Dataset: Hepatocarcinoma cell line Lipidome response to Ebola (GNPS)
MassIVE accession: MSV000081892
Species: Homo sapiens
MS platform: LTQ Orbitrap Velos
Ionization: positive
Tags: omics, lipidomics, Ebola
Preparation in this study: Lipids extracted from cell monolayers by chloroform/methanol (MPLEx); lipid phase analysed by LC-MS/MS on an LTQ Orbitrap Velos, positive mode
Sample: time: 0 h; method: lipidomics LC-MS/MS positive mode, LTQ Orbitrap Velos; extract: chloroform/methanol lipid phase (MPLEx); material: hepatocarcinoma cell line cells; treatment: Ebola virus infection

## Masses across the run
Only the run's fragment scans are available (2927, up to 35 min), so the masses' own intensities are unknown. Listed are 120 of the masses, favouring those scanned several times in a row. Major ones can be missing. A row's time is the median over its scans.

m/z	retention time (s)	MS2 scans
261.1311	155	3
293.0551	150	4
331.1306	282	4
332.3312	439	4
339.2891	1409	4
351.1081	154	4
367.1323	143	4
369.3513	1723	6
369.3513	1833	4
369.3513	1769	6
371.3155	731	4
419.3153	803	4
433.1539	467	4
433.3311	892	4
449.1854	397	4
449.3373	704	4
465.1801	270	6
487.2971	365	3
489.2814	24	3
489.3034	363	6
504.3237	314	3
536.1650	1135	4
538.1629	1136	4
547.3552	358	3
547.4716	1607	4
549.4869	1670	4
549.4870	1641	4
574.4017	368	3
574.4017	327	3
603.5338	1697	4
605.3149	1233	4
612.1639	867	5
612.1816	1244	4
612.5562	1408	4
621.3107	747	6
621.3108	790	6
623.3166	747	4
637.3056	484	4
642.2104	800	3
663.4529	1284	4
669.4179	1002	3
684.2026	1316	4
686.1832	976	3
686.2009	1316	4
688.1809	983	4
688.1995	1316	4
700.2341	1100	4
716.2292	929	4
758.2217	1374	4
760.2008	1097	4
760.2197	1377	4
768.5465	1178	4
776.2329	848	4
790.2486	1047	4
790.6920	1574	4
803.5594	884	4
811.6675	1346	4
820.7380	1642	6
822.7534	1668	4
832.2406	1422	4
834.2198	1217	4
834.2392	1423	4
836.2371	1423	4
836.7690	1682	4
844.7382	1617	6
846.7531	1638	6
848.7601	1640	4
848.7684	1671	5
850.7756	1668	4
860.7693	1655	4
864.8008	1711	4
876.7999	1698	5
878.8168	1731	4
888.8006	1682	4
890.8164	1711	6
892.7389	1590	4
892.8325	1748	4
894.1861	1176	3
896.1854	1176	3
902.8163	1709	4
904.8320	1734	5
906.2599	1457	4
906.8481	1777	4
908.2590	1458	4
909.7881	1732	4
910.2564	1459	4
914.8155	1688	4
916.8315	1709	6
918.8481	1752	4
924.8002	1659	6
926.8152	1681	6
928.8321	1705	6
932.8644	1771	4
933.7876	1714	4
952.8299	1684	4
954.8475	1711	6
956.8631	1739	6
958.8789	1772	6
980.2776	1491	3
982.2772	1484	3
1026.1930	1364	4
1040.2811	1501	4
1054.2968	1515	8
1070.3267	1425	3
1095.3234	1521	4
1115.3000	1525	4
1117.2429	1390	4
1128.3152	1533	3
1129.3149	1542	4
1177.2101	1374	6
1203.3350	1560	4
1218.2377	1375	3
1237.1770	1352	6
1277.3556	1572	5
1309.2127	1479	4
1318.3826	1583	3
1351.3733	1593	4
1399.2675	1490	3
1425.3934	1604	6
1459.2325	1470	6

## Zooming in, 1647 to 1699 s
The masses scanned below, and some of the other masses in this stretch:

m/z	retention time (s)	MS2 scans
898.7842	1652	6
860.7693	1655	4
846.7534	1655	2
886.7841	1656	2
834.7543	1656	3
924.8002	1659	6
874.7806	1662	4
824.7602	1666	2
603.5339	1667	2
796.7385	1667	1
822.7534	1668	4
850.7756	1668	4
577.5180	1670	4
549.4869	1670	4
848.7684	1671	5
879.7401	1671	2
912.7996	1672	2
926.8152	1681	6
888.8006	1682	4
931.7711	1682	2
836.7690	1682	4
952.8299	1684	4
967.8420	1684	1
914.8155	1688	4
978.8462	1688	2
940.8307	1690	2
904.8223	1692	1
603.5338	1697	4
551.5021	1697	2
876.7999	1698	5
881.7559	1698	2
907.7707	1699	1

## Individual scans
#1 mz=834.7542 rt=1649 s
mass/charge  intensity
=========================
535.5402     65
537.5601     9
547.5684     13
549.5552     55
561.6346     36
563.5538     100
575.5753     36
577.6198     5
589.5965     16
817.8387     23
Composition C52H100NO6+; not identified further. This scan alone may not settle the call.

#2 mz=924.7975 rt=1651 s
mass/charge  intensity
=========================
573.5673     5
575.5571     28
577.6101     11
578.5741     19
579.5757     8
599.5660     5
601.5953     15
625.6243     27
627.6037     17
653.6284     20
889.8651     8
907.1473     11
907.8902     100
Best ion formula, uncertain: C59H106NO6+. This scan alone may not settle the call.

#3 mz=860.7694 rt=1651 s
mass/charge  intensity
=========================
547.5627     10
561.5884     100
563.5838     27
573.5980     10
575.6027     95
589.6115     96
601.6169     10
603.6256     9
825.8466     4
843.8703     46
Best ion formula, uncertain: C54H102NO6+. This scan alone may not settle the call.

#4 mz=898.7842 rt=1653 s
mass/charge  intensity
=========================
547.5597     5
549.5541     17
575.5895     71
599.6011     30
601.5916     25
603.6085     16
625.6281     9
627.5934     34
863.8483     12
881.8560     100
Best ion formula, uncertain: C57H104NO6+. This scan alone may not settle the call.

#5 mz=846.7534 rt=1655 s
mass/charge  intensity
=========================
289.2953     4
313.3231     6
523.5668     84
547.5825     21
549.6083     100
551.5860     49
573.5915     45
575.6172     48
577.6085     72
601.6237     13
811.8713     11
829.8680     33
Best ion formula, uncertain: C53H100NO6+.

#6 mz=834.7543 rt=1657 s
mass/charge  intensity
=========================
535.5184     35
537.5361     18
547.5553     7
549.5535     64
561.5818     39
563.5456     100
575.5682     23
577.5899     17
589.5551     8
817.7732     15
Best ion formula, uncertain: C52H100NO6+.

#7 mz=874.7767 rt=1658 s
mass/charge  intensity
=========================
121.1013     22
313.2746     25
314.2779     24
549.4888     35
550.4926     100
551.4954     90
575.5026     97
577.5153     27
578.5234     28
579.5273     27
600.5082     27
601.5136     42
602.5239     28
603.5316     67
Best ion formula, uncertain: C55H102NO6+. The selected precursor is its M+2 isotope peak.

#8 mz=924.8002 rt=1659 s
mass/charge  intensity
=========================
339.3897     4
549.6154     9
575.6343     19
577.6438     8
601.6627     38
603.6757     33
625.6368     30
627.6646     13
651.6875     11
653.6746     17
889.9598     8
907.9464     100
Best ion formula, uncertain: C59H106NO6+.

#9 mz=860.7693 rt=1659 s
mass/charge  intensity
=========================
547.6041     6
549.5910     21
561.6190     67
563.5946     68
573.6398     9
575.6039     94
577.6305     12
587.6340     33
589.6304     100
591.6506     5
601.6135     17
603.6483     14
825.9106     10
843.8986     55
Best ion formula, uncertain: C54H102NO6+.

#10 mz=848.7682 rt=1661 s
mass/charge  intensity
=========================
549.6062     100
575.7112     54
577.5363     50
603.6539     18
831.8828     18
Composition C53H102NO6+; not identified further. This scan alone may not settle the call.

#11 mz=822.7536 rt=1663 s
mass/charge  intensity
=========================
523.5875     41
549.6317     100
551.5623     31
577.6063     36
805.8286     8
Best ion formula, uncertain: C51H100NO6+. This scan alone may not settle the call.

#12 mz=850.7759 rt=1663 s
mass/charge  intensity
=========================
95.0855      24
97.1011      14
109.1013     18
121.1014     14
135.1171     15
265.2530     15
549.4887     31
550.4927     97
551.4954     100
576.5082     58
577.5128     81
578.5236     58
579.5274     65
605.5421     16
Composition C53H102NO6+; not identified further. The selected precursor is its M+2 isotope peak.

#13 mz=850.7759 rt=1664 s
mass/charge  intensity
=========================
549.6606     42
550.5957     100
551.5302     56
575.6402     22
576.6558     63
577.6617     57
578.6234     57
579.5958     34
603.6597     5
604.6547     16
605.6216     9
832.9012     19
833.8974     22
Best ion formula, uncertain: C53H102NO6+. The selected precursor is its M+2 isotope peak.

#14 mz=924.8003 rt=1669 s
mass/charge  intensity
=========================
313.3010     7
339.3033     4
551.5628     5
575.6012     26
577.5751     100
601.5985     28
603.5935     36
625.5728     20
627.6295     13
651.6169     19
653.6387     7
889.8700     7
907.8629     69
Composition C59H106NO6+; not identified further. This scan alone may not settle the call.

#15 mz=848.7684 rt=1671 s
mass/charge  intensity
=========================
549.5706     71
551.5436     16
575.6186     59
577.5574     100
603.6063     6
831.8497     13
Best ion formula, uncertain: C53H102NO6+.

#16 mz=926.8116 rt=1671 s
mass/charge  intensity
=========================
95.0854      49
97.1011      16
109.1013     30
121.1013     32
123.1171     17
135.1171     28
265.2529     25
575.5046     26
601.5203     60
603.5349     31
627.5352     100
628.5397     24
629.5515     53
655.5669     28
Best ion formula, uncertain: C59H108NO6+.
Annotated peaks: 95.0854 = C7H11+ | 97.1011 = C7H13+ | 109.1013 = C8H13+ | 121.1013 = C9H13+ | 123.1171 = C9H15+ | 135.1171 = C10H15+ | 265.2529 = C18H33O+ | 575.5046 = C37H67O4+ | 601.5203 = C39H69O4+ | 603.5349 = C39H71O4+ | 627.5352 = C41H71O4+ | 629.5515 = C41H73O4+ | 655.5669 = C43H75O4+

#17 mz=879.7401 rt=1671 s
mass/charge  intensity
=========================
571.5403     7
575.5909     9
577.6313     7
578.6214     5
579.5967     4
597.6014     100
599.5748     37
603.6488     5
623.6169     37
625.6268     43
Composition C55H100NaO6+; not identified further. This scan alone may not settle the call.

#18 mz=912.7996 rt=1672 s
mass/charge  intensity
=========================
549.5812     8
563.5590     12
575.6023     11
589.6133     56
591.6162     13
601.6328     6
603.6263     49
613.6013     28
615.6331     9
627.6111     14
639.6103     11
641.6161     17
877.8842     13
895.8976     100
Best ion formula, uncertain: C58H106NO6+.

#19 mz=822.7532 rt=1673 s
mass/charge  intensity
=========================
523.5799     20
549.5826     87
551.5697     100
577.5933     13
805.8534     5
Best ion formula, uncertain: C51H100NO6+. This scan alone may not settle the call.

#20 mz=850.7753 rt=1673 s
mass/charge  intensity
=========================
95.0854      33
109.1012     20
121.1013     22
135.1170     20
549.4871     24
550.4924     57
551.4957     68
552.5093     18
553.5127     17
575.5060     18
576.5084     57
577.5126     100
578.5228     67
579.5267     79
Best ion formula, uncertain: C53H102NO6+. The selected precursor is its M+2 isotope peak.

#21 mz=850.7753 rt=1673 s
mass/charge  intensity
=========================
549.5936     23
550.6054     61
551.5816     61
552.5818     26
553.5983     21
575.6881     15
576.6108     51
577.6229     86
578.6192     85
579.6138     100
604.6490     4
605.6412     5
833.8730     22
Best ion formula, uncertain: C53H102NO6+. The selected precursor is its M+2 isotope peak.

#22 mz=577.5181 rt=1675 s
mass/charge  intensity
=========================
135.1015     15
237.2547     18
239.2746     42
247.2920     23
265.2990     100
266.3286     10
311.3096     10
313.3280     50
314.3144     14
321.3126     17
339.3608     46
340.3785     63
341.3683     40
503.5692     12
Best ion formula, uncertain: C37H69O4+.

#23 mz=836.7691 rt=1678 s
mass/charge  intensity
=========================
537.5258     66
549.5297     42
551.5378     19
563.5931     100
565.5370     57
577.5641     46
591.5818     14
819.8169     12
Best ion formula, uncertain: C52H102NO6+.

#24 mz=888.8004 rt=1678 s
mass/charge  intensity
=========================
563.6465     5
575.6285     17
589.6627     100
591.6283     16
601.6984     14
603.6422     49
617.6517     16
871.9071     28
Best ion formula, uncertain: C56H106NO6+.

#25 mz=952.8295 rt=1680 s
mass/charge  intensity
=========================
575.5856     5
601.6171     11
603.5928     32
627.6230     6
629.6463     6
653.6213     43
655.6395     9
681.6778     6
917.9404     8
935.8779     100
Best ion formula, uncertain: C61H110NO6+. This scan alone may not settle the call. Some main peaks are unassigned, so the spectrum may be mixed.

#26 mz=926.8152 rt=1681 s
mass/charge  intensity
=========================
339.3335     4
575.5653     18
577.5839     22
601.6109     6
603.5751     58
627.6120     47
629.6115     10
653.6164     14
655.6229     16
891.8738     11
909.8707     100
Best ion formula, uncertain: C59H108NO6+.

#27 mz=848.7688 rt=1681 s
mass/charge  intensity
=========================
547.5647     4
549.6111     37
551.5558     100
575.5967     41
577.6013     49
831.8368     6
Composition C53H102NO6+; not identified further. This scan alone may not settle the call.

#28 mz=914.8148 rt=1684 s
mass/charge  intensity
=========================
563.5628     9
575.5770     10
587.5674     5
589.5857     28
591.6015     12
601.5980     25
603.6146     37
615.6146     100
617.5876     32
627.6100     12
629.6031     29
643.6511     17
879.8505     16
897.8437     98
Best ion formula, uncertain: C58H108NO6+.

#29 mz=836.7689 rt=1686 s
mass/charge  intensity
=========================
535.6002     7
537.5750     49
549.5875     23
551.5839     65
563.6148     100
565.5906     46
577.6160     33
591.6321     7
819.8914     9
Best ion formula, uncertain: C52H102NO6+. This scan alone may not settle the call.
Annotated peaks: 563.6148 = C39H79O+ | 565.5906 = C38H77O2+

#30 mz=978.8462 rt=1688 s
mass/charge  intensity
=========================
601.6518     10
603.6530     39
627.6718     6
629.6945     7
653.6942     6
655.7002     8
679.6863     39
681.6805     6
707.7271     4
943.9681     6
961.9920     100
Best ion formula, uncertain: C63H112NO6+. This scan alone may not settle the call. Some main peaks are unassigned, so the spectrum may be mixed.

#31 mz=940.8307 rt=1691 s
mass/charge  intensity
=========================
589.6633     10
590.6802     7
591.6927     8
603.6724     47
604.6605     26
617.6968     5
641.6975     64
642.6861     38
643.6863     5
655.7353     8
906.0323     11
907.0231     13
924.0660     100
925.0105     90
Best ion formula, uncertain: C60H110NO6+. Some main peaks are unassigned, so the spectrum may be mixed.

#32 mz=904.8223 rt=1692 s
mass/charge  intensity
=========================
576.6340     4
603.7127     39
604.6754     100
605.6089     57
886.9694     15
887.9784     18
Best ion formula, uncertain: C57H108NO6+. The selected precursor is its M+2 isotope peak.

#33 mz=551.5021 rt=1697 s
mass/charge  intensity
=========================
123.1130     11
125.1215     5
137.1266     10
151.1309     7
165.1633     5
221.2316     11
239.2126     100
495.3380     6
Best ion formula, uncertain: C35H67O4+. This scan alone may not settle the call.

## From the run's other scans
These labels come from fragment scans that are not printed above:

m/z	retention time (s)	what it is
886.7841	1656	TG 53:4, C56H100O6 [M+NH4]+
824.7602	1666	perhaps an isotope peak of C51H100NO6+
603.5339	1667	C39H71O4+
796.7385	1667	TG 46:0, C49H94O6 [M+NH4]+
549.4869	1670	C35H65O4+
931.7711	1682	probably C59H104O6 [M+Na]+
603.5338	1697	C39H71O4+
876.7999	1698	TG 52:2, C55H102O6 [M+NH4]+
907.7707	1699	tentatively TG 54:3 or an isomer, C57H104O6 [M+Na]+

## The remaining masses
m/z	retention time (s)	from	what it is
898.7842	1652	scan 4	tentatively C57H104NO6+
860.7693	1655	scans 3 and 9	tentatively C54H102NO6+
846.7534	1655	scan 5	tentatively C53H100NO6+
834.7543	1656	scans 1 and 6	probably C52H100NO6+
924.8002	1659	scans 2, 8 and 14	tentatively C59H106NO6+
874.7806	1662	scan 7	perhaps an isotope peak of C55H102NO6+
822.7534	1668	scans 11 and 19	tentatively C51H100NO6+
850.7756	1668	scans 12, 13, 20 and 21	perhaps an isotope peak of C53H102NO6+
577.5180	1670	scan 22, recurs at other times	tentatively C37H69O4+ (perhaps background, or a peak's tail)
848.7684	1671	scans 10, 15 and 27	probably C53H102NO6+
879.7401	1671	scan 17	probably C55H100NaO6+
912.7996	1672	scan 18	tentatively C58H106NO6+
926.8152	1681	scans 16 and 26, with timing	probably [M+NH4]+ of the molecule that gives 931.7711 (C59H104O6)
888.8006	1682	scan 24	tentatively C56H106NO6+
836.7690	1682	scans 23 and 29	tentatively C52H102NO6+
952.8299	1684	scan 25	tentatively C61H110NO6+ (the spectrum may be mixed)
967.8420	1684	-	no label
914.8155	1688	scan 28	tentatively C58H108NO6+
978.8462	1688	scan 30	tentatively C63H112NO6+ (the spectrum may be mixed)
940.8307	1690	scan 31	tentatively C60H110NO6+ (the spectrum may be mixed)
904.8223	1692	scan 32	perhaps an isotope peak of C57H108NO6+
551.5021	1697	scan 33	tentatively C35H67O4+
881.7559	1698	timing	probably [M+Na]+ of the molecule that gives 876.7999 (TG 52:2)

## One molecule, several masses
- At 1682 s, 2 masses probably come from one molecule, C59H104O6: 931.7711 [M+Na]+ and 926.8152 [M+NH4]+.
- At 1698 s, 2 masses probably come from one molecule, TG 52:2 (C55H102O6): 876.7999 [M+NH4]+ and 881.7559 [M+Na]+.